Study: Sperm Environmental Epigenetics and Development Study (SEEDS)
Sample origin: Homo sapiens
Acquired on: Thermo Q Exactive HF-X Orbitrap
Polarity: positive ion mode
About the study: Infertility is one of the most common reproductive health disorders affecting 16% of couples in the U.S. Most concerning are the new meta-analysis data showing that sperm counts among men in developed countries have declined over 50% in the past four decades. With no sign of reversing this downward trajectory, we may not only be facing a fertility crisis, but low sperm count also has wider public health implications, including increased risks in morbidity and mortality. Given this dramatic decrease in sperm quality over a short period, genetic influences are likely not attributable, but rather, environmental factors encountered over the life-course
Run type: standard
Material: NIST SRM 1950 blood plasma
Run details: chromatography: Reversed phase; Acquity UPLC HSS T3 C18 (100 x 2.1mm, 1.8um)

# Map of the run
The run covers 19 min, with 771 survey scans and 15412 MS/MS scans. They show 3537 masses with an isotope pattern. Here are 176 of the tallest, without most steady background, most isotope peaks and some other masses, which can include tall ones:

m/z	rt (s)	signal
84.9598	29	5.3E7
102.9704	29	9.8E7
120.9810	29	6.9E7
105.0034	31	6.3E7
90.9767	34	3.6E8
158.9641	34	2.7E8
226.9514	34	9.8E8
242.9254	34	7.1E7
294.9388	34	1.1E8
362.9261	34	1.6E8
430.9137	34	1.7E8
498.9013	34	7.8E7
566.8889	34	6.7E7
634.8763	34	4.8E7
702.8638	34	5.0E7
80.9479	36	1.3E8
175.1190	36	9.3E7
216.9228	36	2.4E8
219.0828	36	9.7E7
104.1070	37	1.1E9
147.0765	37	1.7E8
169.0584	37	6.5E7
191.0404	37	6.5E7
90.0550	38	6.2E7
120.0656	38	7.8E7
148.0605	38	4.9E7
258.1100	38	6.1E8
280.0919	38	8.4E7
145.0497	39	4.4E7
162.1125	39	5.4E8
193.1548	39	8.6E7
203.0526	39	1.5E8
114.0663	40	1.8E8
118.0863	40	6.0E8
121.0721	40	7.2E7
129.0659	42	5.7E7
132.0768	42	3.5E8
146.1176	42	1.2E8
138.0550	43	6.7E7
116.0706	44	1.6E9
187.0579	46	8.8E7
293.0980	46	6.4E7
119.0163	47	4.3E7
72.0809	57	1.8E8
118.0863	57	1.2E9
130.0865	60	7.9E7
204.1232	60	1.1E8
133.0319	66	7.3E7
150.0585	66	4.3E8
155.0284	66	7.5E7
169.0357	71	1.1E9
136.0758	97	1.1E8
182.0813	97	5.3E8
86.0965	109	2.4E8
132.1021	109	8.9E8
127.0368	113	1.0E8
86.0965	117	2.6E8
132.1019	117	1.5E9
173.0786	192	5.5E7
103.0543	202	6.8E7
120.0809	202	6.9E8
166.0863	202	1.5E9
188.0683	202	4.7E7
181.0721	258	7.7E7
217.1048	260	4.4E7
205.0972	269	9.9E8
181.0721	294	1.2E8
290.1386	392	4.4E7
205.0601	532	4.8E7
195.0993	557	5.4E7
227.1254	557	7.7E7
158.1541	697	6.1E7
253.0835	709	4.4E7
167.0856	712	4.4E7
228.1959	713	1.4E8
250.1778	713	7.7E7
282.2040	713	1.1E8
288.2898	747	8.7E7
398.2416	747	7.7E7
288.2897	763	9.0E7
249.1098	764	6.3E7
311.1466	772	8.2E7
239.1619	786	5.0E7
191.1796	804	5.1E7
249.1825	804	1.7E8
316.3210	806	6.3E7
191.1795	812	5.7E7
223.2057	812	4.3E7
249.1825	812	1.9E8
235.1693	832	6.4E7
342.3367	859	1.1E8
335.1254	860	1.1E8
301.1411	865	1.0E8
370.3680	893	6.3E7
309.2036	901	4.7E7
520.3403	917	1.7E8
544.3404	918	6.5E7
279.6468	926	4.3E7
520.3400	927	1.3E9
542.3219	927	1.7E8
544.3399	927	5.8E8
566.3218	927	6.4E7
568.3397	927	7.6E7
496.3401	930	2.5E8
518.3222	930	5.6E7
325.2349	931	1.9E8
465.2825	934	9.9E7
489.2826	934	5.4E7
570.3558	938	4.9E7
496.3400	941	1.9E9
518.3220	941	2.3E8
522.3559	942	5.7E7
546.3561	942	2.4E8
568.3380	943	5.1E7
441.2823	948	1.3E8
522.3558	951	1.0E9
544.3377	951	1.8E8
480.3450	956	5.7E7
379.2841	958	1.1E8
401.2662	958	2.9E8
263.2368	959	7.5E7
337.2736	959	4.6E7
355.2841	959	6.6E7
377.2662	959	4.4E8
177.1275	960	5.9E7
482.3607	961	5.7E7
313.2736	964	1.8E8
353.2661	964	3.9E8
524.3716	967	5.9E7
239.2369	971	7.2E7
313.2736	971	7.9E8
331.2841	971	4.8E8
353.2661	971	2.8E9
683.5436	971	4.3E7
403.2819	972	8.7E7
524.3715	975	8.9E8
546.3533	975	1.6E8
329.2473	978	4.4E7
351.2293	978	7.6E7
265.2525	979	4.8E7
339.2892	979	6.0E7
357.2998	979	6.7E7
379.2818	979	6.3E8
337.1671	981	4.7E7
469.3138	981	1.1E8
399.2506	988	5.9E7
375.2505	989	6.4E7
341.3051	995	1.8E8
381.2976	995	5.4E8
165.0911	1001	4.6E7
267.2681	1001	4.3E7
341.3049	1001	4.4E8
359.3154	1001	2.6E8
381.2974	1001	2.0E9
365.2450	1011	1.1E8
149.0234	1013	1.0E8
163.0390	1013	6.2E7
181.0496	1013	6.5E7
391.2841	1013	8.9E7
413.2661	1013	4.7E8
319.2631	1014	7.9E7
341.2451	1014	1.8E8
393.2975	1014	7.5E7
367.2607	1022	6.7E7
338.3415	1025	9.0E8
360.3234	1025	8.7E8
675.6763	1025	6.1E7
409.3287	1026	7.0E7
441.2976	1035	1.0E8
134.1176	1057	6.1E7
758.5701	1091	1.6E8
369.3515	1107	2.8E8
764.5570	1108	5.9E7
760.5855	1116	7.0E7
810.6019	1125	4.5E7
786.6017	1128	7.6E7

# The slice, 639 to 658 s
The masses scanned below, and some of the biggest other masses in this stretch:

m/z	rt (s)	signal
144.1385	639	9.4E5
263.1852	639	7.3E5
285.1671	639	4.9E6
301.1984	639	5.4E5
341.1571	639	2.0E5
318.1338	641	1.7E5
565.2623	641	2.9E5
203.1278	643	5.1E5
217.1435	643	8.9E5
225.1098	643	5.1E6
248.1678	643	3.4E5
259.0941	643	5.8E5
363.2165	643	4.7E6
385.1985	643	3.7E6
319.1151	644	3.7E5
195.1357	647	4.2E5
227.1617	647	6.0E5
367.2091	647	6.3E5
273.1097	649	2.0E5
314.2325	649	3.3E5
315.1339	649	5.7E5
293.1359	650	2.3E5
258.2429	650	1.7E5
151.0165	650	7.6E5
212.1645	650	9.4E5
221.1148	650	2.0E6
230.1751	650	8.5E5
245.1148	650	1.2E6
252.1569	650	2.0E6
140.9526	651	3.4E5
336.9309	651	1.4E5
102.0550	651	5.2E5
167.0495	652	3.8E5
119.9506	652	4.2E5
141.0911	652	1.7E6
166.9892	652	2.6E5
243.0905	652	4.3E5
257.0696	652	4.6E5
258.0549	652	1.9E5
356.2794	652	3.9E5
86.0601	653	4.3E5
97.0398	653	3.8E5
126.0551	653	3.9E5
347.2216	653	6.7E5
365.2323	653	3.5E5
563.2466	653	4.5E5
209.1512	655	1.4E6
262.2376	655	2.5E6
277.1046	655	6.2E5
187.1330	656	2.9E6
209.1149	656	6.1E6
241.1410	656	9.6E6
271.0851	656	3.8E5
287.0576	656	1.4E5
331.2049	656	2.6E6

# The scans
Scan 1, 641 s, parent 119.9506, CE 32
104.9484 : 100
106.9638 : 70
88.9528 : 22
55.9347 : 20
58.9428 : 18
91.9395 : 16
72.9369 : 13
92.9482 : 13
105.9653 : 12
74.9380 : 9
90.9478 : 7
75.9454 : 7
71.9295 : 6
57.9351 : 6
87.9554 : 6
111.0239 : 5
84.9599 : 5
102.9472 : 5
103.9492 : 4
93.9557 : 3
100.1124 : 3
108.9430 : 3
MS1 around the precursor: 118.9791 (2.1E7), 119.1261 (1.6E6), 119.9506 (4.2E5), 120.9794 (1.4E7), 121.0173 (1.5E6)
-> Likely inorganic or metal-containing ion. The spectrum may be mixed.

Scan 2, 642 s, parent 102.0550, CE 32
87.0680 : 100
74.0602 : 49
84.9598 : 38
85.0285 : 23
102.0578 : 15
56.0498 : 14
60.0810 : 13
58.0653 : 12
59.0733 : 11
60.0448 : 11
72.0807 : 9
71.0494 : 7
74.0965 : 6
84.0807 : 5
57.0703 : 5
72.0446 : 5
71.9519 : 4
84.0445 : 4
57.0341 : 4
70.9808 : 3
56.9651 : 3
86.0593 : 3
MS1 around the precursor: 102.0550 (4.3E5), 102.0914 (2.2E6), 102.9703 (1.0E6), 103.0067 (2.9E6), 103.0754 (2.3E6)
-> Likely formula C4H7NO2 ([M+H]+, ion C4H8NO2+). The spectrum may be mixed.

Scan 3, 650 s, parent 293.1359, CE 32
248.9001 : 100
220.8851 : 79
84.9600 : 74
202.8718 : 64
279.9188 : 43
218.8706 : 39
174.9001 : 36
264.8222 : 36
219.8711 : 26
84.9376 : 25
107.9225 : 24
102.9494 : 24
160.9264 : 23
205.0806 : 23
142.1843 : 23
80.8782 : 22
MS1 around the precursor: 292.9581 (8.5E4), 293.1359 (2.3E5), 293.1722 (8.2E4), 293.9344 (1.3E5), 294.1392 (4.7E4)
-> Likely inorganic or metal-containing ion.

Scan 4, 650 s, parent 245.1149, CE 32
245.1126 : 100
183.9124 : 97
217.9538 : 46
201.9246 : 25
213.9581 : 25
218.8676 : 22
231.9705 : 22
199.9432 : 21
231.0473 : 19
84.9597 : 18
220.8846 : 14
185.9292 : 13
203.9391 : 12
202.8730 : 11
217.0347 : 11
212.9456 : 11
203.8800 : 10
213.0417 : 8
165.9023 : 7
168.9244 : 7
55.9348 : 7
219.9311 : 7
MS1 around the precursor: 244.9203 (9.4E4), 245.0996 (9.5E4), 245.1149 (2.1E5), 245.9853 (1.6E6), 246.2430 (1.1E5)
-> Likely inorganic or metal-containing ion. The spectrum may be mixed.

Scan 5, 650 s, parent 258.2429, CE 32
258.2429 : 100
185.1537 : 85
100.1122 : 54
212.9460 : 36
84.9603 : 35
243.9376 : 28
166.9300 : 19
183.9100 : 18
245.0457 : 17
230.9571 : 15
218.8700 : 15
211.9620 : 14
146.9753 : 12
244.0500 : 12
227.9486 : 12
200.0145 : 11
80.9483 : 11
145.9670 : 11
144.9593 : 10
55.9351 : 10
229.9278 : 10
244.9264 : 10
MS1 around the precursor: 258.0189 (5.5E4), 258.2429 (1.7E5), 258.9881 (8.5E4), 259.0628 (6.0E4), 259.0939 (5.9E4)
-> The ion is C15H32NO2+. Much of the strong signal is not assigned to this ion. The spectrum may be mixed.

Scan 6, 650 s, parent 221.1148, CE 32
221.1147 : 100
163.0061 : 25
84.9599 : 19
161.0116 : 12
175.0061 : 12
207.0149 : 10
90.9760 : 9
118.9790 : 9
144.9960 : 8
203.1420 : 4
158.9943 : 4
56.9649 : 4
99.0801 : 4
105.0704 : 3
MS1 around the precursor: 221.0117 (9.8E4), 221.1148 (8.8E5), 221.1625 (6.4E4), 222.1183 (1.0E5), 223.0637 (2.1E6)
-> By mass alone: 99.0801 C6H11O+. No formula scored well. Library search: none.

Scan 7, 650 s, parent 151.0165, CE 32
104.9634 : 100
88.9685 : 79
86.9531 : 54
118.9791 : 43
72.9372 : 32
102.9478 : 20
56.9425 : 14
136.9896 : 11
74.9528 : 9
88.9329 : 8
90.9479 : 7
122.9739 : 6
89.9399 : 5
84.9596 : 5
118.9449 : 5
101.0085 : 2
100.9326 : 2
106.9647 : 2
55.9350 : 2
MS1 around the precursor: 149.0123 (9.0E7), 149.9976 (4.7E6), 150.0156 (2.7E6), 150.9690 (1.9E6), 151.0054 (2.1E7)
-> Likely inorganic or metal-containing ion. The spectrum may be mixed.

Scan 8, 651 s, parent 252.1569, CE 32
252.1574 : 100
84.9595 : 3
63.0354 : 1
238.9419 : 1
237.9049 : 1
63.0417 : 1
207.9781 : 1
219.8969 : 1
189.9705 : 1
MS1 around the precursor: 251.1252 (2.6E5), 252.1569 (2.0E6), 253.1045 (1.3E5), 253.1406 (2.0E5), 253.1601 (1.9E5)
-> The ion is C12H23NNaO3+. This ion alone may not settle the call.

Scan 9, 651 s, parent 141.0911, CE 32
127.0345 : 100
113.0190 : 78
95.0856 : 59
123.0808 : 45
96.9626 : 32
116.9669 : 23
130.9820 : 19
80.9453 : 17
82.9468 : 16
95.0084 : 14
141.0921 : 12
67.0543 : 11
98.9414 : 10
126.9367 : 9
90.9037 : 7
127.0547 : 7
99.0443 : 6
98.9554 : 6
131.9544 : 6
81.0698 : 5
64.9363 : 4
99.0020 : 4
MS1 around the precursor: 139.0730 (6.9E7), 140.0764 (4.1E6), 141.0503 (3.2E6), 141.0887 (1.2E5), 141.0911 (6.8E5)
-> Ion formula probably C8H13O2+. This spectrum alone may not be enough to confirm it. Much of the strong signal is not assigned to this ion. The spectrum may be mixed.

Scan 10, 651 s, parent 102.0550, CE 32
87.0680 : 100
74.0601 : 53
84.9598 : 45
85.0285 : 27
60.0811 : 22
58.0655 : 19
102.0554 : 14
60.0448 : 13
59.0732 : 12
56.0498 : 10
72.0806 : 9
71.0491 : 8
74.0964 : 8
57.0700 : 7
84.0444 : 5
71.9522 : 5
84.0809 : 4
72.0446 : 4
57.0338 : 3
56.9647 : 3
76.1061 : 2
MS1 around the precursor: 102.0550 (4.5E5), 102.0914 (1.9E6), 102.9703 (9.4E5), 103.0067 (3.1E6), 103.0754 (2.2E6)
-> Likely formula C4H7NO2 ([M+H]+, ion C4H8NO2+). The spectrum may be mixed.

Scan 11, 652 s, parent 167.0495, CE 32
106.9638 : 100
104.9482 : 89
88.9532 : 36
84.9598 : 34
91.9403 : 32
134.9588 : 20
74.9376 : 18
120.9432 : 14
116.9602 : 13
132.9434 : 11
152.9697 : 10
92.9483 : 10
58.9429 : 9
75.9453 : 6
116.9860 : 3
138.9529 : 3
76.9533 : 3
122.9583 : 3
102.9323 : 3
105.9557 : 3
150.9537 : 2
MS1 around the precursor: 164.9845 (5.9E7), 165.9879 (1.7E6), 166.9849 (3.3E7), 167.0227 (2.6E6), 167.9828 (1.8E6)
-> Likely inorganic or metal-containing ion. The spectrum may be mixed.

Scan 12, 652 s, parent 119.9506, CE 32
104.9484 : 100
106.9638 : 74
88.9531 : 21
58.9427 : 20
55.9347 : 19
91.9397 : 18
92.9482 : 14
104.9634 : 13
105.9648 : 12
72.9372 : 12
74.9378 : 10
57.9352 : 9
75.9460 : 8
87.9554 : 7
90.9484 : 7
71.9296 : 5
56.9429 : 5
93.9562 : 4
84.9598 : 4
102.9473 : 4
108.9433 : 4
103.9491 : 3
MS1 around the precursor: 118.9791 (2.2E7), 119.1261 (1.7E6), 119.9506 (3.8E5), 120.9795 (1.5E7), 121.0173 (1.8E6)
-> Likely inorganic or metal-containing ion. The spectrum may be mixed.

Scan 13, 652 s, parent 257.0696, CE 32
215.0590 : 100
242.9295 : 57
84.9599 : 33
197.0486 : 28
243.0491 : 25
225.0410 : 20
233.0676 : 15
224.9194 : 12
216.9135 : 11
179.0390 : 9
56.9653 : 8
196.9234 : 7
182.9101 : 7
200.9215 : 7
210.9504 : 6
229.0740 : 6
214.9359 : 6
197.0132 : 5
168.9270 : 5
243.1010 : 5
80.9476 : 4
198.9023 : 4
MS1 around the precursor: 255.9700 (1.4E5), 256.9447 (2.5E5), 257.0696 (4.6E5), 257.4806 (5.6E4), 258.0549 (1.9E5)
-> Losses from the precursor: C2H2O to 215.0590, C2H4O2 to 197.0486. No formula scored well. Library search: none.

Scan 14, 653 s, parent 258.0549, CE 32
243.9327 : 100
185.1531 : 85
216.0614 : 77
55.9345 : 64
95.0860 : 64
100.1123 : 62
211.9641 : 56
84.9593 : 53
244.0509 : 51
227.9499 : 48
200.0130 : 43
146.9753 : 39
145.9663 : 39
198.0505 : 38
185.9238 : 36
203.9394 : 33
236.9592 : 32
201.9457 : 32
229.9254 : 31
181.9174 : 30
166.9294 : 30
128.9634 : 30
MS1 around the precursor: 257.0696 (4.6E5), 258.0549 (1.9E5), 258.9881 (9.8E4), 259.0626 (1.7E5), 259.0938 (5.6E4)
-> Likely inorganic or metal-containing ion. The spectrum may be mixed.

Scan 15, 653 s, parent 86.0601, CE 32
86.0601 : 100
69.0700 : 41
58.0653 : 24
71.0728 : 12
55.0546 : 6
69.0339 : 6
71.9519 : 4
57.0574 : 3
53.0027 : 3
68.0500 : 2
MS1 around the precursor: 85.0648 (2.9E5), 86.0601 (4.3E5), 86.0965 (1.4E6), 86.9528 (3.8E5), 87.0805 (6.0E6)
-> Likely formula C4H7NO ([M+H]+, ion C4H8NO+). The spectrum may be mixed.

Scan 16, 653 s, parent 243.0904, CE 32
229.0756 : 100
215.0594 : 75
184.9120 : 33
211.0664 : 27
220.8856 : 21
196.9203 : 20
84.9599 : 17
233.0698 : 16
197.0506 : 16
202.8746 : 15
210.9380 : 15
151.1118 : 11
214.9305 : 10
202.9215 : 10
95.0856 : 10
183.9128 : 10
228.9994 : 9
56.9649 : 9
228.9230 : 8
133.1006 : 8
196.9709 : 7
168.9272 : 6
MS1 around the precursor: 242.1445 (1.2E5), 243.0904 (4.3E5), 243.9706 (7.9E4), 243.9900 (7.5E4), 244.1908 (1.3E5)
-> Losses from the precursor: C2H4 to 215.0594. By mass alone: 151.1118 C10H15O+, 95.0856 C7H11+. No formula scored well. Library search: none.

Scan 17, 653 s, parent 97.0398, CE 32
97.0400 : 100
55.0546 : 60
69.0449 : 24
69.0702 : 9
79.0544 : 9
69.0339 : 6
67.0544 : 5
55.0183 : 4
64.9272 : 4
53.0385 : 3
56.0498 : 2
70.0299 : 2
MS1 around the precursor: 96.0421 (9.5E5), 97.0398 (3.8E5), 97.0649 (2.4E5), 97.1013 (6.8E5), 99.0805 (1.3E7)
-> The ion is C4H5N2O+. A better scan would help confirm this. The spectrum may be mixed.

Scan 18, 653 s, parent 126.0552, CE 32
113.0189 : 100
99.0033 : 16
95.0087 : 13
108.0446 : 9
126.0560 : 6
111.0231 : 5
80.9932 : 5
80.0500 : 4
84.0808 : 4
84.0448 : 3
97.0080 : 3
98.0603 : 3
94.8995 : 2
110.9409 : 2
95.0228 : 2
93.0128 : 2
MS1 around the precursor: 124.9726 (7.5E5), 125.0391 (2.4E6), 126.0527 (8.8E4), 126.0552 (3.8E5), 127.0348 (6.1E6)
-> Ion formula probably C6H8NO2+. Possibly formed in the source. Much of the strong signal is not assigned to this ion. The spectrum may be mixed.

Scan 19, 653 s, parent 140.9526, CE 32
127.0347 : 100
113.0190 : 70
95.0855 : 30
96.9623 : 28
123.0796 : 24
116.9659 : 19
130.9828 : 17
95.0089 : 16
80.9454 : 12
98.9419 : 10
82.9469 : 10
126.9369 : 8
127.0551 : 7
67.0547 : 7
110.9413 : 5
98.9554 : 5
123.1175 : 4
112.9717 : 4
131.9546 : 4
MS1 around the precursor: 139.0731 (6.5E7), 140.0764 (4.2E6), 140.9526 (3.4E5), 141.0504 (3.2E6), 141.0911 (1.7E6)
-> No formula scored well. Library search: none. The spectrum may be mixed.

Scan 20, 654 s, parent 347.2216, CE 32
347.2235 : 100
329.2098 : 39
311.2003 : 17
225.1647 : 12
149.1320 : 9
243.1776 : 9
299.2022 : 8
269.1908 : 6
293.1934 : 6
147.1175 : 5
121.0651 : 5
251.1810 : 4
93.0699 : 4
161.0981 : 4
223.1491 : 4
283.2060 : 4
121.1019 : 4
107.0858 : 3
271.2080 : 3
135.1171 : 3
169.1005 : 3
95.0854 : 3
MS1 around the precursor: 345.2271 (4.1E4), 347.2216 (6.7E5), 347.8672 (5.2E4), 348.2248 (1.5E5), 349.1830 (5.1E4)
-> Likely formula C21H30O4 ([M+H]+, ion C21H31O4+).

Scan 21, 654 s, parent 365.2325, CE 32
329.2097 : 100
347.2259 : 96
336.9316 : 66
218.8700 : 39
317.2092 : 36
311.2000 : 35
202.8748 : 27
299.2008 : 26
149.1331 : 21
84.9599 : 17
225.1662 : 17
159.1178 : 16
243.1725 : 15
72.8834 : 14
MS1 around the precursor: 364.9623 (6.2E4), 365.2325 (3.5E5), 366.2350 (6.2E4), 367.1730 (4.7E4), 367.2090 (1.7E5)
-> The ion is C21H33O5+. A better scan would help confirm this.

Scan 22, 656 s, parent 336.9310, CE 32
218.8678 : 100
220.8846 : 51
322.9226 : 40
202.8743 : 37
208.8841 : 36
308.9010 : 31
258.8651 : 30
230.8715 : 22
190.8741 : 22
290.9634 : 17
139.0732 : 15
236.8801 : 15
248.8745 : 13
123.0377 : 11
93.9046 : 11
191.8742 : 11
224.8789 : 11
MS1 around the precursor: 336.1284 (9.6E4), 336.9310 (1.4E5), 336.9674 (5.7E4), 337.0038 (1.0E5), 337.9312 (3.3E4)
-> Likely inorganic or metal-containing ion. The spectrum may be mixed.

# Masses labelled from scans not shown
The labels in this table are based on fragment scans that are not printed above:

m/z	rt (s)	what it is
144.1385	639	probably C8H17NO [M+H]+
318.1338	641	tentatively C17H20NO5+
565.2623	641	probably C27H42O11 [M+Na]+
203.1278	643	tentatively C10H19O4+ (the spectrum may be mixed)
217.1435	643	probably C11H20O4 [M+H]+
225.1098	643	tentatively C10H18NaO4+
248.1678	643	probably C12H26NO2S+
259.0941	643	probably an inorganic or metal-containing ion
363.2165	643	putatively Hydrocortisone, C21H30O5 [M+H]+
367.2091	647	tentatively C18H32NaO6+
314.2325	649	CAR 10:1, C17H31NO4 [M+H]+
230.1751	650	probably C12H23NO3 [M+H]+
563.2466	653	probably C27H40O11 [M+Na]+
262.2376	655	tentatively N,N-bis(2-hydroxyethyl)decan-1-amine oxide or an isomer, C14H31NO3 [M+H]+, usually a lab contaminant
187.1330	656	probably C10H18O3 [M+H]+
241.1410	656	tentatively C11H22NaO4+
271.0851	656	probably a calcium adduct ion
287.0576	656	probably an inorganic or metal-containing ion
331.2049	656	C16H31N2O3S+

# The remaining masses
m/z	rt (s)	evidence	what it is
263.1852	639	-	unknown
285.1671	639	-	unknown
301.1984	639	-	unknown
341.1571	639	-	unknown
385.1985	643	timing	probably [M+Na]+ of the molecule that gives 363.2165 (putatively Hydrocortisone)
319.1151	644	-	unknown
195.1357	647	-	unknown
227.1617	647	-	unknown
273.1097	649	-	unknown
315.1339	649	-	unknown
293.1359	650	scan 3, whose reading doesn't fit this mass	unknown
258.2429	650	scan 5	probably C15H32NO2+ (the spectrum may be mixed)
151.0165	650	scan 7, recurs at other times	probably an inorganic or metal-containing ion (perhaps background, or a peak's tail)
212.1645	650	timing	probably [M+H-H2O]+ of the molecule that gives 230.1751 (C12H23NO3)
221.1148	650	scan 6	unknown
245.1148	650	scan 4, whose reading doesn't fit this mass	unknown
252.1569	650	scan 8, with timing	probably [M+Na]+ of the molecule that gives 230.1751 (C12H23NO3)
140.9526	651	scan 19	unknown
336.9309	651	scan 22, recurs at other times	probably an inorganic or metal-containing ion (perhaps background, or a peak's tail)
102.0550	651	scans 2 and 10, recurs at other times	probably C4H7NO2 [M+H]+ (the spectrum may be mixed) (perhaps background, or a peak's tail)
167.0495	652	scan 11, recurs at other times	probably an inorganic or metal-containing ion (perhaps background, or a peak's tail)
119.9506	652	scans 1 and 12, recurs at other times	probably an inorganic or metal-containing ion (perhaps background, or a peak's tail)
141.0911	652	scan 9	tentatively C8H13O2+ (the spectrum may be mixed)
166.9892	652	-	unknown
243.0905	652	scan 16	unknown
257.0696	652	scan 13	unknown
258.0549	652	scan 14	probably an inorganic or metal-containing ion
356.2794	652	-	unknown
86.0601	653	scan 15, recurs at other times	probably C4H7NO [M+H]+ (the spectrum may be mixed) (perhaps background, or a peak's tail)
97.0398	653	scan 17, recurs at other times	probably C4H5N2O+ (the spectrum may be mixed) (perhaps background, or a peak's tail)
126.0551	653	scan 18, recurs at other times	tentatively C6H8NO2+ (the spectrum may be mixed) (perhaps background, or a peak's tail)
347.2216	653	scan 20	probably C21H30O4 [M+H]+
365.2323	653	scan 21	probably C21H33O5+
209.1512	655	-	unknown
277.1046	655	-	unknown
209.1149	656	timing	probably [M+Na]+ of the molecule that gives 187.1330 (C10H18O3)

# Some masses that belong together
- At 643 s, 2 masses probably come from one molecule, putatively Hydrocortisone (C21H30O5): 363.2165 [M+H]+ and 385.1985 [M+Na]+.
- At 650 s, 3 masses probably come from one molecule, C12H23NO3: 230.1751 [M+H]+, 252.1569 [M+Na]+ and 212.1645 [M+H-H2O]+.
- At 656 s, 2 masses probably come from one molecule, C10H18O3: 187.1330 [M+H]+ and 209.1149 [M+Na]+.